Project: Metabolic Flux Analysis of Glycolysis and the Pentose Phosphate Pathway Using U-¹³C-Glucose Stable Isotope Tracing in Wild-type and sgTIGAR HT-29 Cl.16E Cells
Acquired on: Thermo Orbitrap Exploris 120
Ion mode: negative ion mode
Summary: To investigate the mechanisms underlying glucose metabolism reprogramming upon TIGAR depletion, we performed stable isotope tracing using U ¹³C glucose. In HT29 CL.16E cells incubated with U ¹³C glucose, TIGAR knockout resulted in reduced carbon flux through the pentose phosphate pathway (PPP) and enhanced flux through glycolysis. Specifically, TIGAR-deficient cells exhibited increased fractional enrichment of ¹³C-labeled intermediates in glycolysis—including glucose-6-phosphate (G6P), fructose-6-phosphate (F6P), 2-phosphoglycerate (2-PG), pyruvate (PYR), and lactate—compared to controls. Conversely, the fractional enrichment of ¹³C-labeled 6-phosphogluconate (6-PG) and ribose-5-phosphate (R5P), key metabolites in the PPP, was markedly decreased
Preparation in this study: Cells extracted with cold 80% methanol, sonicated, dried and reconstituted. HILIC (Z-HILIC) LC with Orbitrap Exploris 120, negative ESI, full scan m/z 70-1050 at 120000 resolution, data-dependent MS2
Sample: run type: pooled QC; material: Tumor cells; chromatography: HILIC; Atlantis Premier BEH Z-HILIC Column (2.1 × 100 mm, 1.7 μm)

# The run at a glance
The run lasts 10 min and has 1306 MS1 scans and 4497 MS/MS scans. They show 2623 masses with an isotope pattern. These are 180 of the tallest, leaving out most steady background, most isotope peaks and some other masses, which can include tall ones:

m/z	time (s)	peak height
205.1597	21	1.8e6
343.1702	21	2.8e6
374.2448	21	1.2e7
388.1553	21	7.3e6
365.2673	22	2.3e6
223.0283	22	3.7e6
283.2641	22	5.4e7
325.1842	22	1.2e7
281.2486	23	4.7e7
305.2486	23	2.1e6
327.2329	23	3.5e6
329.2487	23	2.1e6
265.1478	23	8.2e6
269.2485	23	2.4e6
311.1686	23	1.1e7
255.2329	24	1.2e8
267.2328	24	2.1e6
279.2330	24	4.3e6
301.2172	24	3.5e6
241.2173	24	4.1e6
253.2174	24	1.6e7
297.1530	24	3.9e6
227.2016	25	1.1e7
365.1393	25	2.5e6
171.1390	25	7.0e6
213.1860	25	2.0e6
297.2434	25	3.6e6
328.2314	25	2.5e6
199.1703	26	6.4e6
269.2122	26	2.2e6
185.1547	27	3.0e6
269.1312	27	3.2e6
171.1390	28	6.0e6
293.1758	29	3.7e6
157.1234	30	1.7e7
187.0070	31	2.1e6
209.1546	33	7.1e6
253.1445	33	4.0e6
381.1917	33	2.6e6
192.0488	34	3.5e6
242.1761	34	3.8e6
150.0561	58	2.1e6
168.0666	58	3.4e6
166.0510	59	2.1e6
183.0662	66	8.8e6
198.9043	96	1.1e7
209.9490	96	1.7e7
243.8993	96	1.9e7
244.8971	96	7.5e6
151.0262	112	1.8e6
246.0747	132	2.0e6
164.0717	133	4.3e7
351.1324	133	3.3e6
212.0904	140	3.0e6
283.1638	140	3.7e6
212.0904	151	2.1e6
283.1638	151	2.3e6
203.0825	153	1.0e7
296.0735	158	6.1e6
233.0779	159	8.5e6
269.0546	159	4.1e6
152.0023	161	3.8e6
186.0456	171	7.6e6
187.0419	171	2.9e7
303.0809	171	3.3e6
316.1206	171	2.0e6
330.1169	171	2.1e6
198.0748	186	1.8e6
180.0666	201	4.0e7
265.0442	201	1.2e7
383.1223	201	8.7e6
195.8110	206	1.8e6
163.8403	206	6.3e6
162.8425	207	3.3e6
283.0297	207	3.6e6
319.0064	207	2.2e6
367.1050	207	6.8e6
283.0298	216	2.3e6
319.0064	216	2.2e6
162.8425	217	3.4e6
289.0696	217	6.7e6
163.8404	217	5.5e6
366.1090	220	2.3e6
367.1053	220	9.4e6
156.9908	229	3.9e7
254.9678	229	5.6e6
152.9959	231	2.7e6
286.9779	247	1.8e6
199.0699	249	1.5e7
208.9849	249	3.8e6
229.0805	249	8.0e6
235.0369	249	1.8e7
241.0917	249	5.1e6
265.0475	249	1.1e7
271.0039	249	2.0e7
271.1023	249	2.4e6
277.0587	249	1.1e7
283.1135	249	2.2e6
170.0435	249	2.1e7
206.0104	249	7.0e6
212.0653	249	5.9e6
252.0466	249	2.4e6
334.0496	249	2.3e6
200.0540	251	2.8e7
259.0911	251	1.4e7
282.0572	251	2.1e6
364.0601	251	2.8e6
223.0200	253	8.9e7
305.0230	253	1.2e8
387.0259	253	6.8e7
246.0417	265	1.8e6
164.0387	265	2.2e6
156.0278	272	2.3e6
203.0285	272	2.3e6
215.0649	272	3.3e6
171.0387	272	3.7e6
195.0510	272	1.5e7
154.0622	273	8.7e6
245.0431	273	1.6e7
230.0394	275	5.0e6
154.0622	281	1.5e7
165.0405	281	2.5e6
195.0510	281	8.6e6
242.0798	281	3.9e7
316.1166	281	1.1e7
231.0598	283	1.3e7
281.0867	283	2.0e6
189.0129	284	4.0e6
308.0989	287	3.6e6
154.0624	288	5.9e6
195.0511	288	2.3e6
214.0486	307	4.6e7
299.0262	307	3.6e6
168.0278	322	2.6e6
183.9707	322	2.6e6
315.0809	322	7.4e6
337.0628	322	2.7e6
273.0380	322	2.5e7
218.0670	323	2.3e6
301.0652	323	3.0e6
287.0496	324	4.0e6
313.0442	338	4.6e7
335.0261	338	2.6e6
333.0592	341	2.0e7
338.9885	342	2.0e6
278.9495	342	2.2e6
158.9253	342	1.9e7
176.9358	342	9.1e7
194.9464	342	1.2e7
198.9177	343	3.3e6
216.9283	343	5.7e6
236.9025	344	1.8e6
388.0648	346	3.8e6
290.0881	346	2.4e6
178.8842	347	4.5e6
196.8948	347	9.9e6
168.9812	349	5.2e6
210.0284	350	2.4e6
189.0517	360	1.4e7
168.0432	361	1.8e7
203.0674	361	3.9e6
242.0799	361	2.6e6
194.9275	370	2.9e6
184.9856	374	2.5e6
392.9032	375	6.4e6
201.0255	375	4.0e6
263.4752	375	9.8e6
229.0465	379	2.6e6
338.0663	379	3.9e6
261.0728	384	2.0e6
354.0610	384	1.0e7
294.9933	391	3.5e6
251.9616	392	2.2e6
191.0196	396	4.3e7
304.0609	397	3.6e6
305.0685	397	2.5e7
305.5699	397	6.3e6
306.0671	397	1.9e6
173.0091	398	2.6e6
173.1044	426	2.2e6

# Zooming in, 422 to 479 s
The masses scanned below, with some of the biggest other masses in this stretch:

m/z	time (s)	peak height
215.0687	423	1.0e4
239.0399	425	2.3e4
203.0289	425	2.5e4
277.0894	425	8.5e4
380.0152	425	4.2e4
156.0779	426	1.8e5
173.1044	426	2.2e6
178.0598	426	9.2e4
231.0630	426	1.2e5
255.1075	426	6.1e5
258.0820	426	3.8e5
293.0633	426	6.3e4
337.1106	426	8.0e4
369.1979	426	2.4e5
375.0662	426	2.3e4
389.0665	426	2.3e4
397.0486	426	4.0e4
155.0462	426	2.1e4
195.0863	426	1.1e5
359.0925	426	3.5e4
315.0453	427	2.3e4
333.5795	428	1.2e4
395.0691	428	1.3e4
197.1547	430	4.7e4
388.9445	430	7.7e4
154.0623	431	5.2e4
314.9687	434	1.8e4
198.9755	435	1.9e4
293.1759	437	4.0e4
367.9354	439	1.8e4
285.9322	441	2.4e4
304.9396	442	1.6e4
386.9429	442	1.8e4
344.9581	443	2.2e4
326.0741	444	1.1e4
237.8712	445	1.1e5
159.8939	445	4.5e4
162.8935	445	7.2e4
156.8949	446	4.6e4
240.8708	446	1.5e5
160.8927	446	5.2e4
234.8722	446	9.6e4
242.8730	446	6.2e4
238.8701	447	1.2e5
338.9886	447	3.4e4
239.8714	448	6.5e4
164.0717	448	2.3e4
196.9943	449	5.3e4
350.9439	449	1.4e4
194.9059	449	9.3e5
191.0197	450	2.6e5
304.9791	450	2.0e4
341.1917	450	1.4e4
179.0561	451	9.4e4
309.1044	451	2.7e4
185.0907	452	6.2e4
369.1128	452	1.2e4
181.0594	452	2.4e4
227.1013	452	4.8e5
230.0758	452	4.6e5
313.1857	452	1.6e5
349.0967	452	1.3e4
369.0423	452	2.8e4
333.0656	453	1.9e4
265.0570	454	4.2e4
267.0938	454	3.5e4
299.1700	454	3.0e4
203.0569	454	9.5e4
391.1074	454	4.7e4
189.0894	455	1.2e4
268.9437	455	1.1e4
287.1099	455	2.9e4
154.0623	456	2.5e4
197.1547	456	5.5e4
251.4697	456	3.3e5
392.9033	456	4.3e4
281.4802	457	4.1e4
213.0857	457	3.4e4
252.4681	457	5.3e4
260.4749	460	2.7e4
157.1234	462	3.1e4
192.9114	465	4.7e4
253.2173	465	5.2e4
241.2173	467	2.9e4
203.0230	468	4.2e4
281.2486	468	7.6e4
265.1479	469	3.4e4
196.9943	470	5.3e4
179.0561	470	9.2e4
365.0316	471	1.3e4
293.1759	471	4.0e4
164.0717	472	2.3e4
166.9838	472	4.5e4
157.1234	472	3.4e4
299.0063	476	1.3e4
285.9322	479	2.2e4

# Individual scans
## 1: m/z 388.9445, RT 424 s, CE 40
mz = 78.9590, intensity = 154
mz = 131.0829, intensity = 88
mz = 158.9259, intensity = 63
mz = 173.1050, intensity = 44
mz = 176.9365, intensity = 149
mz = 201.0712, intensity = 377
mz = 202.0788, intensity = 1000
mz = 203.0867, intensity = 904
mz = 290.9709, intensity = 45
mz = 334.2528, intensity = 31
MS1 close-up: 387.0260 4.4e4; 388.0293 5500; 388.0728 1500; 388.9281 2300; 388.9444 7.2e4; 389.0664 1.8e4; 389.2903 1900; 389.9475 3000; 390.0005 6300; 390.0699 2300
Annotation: Tentative composition C5H12O14P3-. Some main peaks are unassigned, so the spectrum may be mixed.

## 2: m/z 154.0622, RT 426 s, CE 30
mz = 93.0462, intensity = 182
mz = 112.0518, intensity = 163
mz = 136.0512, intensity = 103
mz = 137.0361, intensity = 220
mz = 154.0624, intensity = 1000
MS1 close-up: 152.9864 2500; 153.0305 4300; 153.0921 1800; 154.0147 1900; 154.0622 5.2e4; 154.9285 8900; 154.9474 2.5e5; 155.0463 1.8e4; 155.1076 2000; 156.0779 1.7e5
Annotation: Ion formula C6H8N3O2-; adduct and structure open. Estimated probability 1.00.

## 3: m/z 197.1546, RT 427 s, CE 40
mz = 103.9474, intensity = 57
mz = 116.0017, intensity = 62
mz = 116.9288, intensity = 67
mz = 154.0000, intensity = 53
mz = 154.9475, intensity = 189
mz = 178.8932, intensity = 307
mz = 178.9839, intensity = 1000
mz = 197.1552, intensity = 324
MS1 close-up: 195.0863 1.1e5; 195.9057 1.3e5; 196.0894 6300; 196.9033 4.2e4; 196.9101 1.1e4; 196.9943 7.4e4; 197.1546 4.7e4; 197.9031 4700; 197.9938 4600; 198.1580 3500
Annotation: Tentative composition C12H21O2-. Some main peaks are unassigned, so the spectrum may be mixed. The spectrum may be mixed.

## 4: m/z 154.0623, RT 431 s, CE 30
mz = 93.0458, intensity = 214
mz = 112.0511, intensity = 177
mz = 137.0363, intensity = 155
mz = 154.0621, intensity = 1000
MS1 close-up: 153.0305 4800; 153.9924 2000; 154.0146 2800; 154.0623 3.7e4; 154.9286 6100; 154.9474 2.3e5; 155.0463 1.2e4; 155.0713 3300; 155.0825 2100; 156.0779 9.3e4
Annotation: Ion formula C6H8N3O2-; adduct and structure open. Estimated probability 1.00.

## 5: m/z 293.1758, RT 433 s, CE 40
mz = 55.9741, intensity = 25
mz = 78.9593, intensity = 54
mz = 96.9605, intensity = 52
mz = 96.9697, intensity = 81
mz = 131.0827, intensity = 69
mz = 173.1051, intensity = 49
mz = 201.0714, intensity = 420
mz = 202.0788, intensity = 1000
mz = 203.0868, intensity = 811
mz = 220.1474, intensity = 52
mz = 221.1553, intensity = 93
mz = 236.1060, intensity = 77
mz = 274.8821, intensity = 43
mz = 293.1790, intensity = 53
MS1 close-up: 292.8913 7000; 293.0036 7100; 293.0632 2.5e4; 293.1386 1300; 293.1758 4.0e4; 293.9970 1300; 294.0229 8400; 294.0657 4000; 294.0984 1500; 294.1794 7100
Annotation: Tentative composition C17H25O4-. Some main peaks are unassigned, so the spectrum may be mixed. The spectrum may be mixed.

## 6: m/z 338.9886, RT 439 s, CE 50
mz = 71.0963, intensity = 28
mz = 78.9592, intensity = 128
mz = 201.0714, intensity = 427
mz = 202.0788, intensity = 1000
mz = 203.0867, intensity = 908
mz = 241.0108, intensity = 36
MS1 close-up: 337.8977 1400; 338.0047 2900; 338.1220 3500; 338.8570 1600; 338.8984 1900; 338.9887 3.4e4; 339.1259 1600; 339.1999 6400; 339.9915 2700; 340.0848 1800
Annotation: Tentative composition C6H13O12P2-. Some main peaks are unassigned, so the spectrum may be mixed.

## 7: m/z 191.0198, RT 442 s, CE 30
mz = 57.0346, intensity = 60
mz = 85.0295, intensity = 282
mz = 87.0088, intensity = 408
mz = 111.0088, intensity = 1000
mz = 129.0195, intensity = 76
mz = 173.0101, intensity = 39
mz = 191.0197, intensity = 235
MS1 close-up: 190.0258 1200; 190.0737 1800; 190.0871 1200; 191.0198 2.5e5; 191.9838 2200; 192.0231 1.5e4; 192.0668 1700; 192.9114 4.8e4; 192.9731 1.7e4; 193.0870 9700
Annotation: Neutral losses: H2O (water) to 173.0101. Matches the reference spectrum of Citric acid. Formula C6H8O7, ion [M-H]-, structure O=C(O)CC(O)(CC(=O)O)C(=O)O.

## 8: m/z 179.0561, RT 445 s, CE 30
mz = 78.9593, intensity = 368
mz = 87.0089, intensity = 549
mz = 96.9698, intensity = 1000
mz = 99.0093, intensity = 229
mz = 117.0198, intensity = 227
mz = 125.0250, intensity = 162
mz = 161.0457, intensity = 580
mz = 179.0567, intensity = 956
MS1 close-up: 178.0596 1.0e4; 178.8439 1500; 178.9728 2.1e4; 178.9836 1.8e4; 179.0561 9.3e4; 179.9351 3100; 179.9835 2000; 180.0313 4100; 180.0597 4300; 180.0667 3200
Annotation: Peaks explained: 161.0457 C6H9O5-, 99.0093 C4H3O3-, 87.0089 C3H3O3-. Ion formula C6H11O6-; adduct and structure open. Estimated probability 1.00.

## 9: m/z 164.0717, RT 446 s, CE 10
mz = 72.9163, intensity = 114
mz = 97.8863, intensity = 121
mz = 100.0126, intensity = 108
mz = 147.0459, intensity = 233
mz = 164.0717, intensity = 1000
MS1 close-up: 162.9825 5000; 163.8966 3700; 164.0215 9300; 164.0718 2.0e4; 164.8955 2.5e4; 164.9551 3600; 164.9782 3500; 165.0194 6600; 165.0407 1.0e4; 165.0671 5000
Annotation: Likely formula C9H11NO2 ([M-H]-, ion C9H10NO2-).

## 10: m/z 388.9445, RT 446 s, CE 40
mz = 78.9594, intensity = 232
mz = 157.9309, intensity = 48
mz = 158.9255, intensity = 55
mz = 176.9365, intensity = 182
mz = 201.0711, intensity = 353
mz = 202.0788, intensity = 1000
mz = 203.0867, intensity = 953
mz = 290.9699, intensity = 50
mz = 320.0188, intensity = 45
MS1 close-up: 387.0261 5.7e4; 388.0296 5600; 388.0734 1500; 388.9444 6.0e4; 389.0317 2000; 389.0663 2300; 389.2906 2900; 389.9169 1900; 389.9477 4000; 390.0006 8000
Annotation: Tentative composition C5H12O14P3-. Some main peaks are unassigned, so the spectrum may be mixed.

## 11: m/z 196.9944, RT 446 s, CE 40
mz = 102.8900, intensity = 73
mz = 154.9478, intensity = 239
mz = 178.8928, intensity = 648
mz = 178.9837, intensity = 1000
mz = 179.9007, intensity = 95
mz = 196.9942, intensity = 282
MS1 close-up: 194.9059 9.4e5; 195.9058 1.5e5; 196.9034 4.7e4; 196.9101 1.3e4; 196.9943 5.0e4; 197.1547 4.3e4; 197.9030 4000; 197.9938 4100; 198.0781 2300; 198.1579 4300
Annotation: Reads as inorganic or metal-containing ion. Estimated probability 0.80. The spectrum may be mixed.

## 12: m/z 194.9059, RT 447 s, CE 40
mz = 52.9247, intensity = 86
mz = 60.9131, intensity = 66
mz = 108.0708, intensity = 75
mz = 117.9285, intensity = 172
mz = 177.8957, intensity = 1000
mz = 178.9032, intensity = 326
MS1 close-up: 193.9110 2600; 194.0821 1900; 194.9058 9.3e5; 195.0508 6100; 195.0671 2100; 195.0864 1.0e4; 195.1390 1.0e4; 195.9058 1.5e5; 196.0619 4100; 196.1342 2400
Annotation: Reads as inorganic or metal-containing ion. Estimated probability 0.80.

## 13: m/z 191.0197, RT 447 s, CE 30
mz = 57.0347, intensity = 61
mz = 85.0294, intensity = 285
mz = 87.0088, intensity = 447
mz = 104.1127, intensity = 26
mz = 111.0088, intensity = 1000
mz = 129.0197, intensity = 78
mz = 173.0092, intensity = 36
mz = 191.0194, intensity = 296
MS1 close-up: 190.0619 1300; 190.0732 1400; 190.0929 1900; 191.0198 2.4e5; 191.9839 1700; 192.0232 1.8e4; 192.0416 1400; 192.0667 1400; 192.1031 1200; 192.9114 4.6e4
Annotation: C6H8O7, seen as [M-H]-. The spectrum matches Citric acid, O=C(O)CC(O)(CC(=O)O)C(=O)O (MSI level 2).

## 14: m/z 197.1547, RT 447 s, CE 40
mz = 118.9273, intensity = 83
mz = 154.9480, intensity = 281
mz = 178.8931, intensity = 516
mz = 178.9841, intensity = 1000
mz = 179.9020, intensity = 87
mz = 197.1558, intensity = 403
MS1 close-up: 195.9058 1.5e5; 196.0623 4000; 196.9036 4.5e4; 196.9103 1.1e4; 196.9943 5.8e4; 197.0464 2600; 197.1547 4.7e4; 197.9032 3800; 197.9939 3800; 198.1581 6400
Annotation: Tentative composition C12H21O2-. Some main peaks are unassigned, so the spectrum may be mixed. The spectrum may be mixed.

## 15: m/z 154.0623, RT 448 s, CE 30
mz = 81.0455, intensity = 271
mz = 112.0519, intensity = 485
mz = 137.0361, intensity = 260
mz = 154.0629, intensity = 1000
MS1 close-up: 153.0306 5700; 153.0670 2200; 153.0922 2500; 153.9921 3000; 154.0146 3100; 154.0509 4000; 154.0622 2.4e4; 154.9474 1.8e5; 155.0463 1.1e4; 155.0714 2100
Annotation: Ion formula C6H8N3O2-; adduct and structure open. Estimated probability 1.00.

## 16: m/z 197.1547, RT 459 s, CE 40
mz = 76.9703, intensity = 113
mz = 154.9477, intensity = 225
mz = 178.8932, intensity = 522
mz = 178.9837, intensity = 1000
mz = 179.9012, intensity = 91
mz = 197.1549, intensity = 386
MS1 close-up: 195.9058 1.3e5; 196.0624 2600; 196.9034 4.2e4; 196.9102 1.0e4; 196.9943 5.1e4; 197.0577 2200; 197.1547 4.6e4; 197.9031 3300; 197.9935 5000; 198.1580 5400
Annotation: Tentative composition C12H21O2-. Some main peaks are unassigned, so the spectrum may be mixed. The spectrum may be mixed.

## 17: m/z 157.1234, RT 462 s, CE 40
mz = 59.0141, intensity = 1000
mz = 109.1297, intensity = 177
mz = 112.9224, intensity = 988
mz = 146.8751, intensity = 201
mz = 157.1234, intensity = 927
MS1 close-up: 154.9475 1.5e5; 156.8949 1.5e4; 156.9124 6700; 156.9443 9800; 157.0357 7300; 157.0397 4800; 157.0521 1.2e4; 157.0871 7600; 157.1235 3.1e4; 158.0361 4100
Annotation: Likely formula C9H18O2 ([M-H]-, ion C9H17O2-). The spectrum may be mixed.

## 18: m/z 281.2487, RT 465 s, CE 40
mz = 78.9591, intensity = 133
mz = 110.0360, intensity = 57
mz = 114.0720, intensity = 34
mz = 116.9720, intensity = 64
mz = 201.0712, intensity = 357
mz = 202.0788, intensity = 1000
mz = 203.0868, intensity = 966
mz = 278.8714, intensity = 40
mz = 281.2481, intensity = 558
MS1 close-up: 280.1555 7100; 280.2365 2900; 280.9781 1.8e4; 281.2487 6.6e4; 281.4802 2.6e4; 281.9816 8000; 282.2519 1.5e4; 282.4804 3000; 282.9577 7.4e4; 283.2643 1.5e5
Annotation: Ion formula C18H33O2-; adduct and structure open. Some main peaks are unassigned, so the spectrum may be mixed.

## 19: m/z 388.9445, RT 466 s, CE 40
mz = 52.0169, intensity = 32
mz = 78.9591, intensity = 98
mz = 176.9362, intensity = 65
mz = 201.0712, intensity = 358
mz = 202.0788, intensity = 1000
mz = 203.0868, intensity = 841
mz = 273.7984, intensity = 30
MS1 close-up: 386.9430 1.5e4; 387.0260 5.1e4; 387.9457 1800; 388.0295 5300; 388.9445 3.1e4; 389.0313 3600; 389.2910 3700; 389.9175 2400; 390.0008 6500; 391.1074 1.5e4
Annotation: Tentative composition C5H12O14P3-. Some main peaks are unassigned, so the spectrum may be mixed.

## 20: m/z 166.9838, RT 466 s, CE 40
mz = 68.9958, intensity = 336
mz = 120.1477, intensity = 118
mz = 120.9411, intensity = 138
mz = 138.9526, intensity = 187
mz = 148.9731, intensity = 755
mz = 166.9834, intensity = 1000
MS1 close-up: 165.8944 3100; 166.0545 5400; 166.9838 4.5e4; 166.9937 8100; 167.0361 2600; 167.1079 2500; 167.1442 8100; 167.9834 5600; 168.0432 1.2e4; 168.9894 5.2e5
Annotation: Reads as inorganic or metal-containing ion. Estimated probability 0.65.

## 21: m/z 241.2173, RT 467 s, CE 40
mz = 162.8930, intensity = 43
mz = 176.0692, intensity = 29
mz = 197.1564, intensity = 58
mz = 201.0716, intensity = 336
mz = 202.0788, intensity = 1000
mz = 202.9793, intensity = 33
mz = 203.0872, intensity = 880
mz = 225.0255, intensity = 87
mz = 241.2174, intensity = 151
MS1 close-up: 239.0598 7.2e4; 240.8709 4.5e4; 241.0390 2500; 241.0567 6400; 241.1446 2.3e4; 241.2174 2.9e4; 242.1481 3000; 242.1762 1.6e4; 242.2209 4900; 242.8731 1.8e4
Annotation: Ion formula C15H29O2-; adduct and structure open. Some main peaks are unassigned, so the spectrum may be mixed. The spectrum may be mixed.

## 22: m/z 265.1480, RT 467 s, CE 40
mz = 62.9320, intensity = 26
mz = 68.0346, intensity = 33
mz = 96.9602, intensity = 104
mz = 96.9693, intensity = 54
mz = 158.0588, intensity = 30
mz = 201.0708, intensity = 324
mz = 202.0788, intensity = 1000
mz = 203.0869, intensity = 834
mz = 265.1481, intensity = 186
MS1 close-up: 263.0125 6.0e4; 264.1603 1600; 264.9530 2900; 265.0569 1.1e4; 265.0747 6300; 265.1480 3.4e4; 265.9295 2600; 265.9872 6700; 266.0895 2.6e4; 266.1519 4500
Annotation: Ion formula C12H25O4S-; adduct and structure open. Some main peaks are unassigned, so the spectrum may be mixed.

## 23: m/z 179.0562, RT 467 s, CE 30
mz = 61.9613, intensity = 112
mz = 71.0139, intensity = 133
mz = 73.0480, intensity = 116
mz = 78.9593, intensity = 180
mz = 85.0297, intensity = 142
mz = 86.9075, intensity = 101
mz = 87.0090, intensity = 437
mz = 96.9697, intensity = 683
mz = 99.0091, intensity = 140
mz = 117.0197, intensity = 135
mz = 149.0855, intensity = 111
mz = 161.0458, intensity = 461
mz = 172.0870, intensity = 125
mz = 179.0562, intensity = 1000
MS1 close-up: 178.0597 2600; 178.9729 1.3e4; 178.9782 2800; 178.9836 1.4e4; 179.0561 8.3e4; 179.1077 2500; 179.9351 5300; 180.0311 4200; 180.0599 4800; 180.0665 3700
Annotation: Ion formula C6H11O6-; adduct and structure open. Estimated probability 1.00.

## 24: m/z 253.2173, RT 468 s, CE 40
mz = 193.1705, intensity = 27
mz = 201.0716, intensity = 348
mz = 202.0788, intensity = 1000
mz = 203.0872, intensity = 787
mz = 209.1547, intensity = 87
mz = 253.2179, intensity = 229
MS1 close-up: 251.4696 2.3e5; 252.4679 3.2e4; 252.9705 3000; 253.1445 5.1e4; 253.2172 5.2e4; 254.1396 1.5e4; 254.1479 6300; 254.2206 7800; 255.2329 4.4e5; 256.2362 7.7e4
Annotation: Likely formula C16H30O2 ([M-H]-, ion C16H29O2-). Some main peaks are unassigned, so the spectrum may be mixed. The spectrum may be mixed.

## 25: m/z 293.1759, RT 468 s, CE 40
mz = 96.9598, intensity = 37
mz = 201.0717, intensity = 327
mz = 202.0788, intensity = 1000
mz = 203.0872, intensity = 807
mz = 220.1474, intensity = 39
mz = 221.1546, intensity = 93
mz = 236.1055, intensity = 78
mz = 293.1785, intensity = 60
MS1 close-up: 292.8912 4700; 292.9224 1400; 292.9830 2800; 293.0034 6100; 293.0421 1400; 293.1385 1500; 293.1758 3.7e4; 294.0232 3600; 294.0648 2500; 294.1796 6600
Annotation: Tentative composition C17H25O4-. Some main peaks are unassigned, so the spectrum may be mixed.

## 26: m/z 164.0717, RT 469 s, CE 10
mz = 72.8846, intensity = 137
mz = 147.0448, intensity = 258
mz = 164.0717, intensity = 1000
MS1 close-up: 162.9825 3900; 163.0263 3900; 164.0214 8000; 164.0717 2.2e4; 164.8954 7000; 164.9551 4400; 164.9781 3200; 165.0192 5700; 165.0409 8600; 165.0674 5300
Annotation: Likely formula C9H11NO2 ([M-H]-, ion C9H10NO2-). This scan alone may not settle the call. Estimated probability 0.83.

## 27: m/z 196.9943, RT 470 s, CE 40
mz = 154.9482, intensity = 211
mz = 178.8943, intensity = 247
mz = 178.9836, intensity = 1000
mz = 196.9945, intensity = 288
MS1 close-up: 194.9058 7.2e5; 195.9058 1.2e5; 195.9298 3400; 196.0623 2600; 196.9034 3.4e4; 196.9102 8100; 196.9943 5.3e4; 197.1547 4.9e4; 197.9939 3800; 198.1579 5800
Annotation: Reads as inorganic or metal-containing ion. Estimated probability 0.80. The spectrum may be mixed.

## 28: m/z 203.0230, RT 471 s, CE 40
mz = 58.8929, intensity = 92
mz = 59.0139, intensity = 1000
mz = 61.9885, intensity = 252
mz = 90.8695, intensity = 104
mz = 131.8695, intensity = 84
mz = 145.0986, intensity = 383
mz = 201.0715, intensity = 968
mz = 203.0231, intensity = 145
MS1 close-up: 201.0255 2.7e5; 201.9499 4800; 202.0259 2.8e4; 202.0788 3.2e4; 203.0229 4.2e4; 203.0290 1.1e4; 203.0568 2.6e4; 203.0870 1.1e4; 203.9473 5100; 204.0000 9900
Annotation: Low-mass fragments fit 59.0139 C2H3O2-. The spectrum may be mixed.

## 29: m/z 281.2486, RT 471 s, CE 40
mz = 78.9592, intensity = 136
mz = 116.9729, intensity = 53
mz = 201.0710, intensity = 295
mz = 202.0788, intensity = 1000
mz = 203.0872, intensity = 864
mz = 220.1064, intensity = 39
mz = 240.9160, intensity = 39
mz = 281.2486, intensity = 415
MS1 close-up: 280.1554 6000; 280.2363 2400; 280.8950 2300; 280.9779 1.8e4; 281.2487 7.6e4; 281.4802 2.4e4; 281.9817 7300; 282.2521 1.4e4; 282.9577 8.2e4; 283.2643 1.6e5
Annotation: Ion formula C18H33O2-; adduct and structure open. Some main peaks are unassigned, so the spectrum may be mixed.

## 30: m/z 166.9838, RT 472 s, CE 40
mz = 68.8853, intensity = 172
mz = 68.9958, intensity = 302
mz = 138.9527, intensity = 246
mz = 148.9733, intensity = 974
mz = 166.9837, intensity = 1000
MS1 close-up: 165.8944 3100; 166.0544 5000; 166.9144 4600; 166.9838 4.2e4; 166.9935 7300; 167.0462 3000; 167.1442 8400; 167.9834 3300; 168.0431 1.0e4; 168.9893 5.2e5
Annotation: Reads as inorganic or metal-containing ion. Estimated probability 0.65.

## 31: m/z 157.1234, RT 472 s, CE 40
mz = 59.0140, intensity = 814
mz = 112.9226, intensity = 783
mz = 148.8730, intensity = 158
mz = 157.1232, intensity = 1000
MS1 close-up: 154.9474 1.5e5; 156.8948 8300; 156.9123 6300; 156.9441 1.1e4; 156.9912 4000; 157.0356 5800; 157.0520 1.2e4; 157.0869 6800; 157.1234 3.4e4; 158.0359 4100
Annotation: Likely formula C9H18O2 ([M-H]-, ion C9H17O2-). The spectrum may be mixed.

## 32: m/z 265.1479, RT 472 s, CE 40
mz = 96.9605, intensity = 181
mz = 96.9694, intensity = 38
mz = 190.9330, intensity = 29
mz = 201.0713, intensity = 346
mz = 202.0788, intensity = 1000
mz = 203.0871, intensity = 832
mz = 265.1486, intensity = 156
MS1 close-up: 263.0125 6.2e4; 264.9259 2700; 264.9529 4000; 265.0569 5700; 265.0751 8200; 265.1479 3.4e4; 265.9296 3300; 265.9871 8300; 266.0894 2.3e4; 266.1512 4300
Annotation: Ion formula C12H25O4S-; adduct and structure open. Some main peaks are unassigned, so the spectrum may be mixed.

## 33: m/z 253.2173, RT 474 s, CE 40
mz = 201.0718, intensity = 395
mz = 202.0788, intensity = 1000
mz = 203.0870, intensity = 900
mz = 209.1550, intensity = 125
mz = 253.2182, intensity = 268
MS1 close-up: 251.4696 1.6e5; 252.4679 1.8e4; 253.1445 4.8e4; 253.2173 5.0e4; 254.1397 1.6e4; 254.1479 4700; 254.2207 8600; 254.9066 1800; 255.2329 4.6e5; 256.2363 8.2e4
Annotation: Likely formula C16H30O2 ([M-H]-, ion C16H29O2-). Some main peaks are unassigned, so the spectrum may be mixed. The spectrum may be mixed.

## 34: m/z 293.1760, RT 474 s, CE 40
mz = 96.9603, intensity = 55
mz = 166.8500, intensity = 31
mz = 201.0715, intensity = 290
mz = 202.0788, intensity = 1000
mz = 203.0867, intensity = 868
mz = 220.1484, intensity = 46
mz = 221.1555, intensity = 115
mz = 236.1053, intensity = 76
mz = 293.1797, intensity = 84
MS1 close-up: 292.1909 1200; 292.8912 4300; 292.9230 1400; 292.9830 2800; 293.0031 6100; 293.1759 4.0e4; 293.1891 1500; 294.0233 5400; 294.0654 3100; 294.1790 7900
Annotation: Tentative composition C17H25O4-. Some main peaks are unassigned, so the spectrum may be mixed.

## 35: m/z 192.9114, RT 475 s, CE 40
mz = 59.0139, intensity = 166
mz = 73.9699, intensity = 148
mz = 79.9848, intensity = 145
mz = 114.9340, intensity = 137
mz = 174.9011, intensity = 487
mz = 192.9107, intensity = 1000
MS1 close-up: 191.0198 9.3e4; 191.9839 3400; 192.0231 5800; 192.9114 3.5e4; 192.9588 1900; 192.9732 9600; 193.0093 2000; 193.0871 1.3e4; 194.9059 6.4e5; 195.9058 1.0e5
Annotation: Reads as inorganic or metal-containing ion. Estimated probability 0.65.

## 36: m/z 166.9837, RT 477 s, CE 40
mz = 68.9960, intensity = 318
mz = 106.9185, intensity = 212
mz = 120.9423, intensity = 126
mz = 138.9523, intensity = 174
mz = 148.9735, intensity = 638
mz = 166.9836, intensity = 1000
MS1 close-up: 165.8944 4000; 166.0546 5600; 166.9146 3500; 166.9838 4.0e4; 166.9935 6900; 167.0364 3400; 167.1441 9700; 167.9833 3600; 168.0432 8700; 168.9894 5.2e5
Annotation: Reads as inorganic or metal-containing ion. Estimated probability 0.65.

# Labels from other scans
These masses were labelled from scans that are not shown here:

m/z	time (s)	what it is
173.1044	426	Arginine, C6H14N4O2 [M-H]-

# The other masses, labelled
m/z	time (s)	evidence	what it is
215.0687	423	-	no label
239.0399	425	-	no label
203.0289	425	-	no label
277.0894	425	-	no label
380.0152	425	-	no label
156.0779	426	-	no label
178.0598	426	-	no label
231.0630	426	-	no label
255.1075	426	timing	probably [M-H+CH3COONa]- of the molecule that gives 173.1044 (Arginine)
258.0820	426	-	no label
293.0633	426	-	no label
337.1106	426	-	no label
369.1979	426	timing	probably [2M+Na-2H]- of the molecule that gives 173.1044 (Arginine)
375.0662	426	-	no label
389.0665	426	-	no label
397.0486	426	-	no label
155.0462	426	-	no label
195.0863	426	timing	probably [M+Na-2H]- of the molecule that gives 173.1044 (Arginine)
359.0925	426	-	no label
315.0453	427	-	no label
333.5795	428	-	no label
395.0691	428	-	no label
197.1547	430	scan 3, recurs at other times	tentatively C12H21O2- (the spectrum may be mixed) (perhaps background, or a peak's tail)
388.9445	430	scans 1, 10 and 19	tentatively C5H12O14P3- (the spectrum may be mixed)
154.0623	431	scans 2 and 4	C6H8N3O2-
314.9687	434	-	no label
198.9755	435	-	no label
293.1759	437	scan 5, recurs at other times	tentatively C17H25O4- (the spectrum may be mixed) (perhaps background, or a peak's tail)
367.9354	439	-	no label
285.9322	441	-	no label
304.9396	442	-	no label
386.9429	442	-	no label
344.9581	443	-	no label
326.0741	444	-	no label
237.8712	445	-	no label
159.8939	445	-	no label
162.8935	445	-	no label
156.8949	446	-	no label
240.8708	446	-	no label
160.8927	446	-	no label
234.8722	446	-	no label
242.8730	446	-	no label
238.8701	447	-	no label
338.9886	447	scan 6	tentatively C6H13O12P2- (the spectrum may be mixed)
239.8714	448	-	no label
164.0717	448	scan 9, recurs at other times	probably C9H11NO2 [M-H]- (perhaps background, or a peak's tail)
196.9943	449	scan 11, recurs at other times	probably an inorganic or metal-containing ion (perhaps background, or a peak's tail)
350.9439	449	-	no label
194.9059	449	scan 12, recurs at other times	probably an inorganic or metal-containing ion (perhaps background, or a peak's tail)
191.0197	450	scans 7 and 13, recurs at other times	putatively Citric acid, C6H8O7 [M-H]- (perhaps background, or a peak's tail)
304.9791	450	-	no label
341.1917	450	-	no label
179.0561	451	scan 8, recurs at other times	C6H11O6- (perhaps background, or a peak's tail)
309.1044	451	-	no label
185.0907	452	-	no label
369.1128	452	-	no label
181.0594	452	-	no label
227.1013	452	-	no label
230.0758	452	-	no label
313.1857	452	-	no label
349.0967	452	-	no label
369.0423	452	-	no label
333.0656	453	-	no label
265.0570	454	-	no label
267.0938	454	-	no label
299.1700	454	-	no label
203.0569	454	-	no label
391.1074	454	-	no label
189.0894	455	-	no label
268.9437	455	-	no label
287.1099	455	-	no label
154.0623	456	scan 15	C6H8N3O2-
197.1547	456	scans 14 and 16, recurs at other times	tentatively C12H21O2- (the spectrum may be mixed) (perhaps background, or a peak's tail)
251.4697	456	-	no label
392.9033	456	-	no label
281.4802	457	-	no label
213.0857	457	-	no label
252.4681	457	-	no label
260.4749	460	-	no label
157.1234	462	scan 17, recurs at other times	probably C9H18O2 [M-H]- (the spectrum may be mixed) (perhaps background, or a peak's tail)
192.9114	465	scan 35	probably an inorganic or metal-containing ion
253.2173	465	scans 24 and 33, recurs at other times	probably C16H30O2 [M-H]- (the spectrum may be mixed) (perhaps background, or a peak's tail)
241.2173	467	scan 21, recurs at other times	probably C15H29O2- (the spectrum may be mixed) (perhaps background, or a peak's tail)
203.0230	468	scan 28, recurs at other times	no label (perhaps background, or a peak's tail)
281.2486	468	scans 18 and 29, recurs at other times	probably C18H33O2- (the spectrum may be mixed) (perhaps background, or a peak's tail)
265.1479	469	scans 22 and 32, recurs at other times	probably C12H25O4S- (the spectrum may be mixed) (perhaps background, or a peak's tail)
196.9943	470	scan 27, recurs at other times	probably an inorganic or metal-containing ion (perhaps background, or a peak's tail)
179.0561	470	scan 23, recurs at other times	C6H11O6- (perhaps background, or a peak's tail)
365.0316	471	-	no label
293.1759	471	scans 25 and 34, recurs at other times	tentatively C17H25O4- (the spectrum may be mixed) (perhaps background, or a peak's tail)
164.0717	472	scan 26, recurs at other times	probably C9H11NO2 [M-H]- (perhaps background, or a peak's tail)
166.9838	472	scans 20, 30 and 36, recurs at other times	probably an inorganic or metal-containing ion (perhaps background, or a peak's tail)
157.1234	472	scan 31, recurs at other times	probably C9H18O2 [M-H]- (the spectrum may be mixed) (perhaps background, or a peak's tail)
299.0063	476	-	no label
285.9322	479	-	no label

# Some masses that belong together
- At 426 s, 4 masses probably come from one molecule, Arginine (C6H14N4O2): 173.1044 [M-H]-, 195.0863 [M+Na-2H]-, 255.1075 [M-H+CH3COONa]- and 369.1979 [2M+Na-2H]-.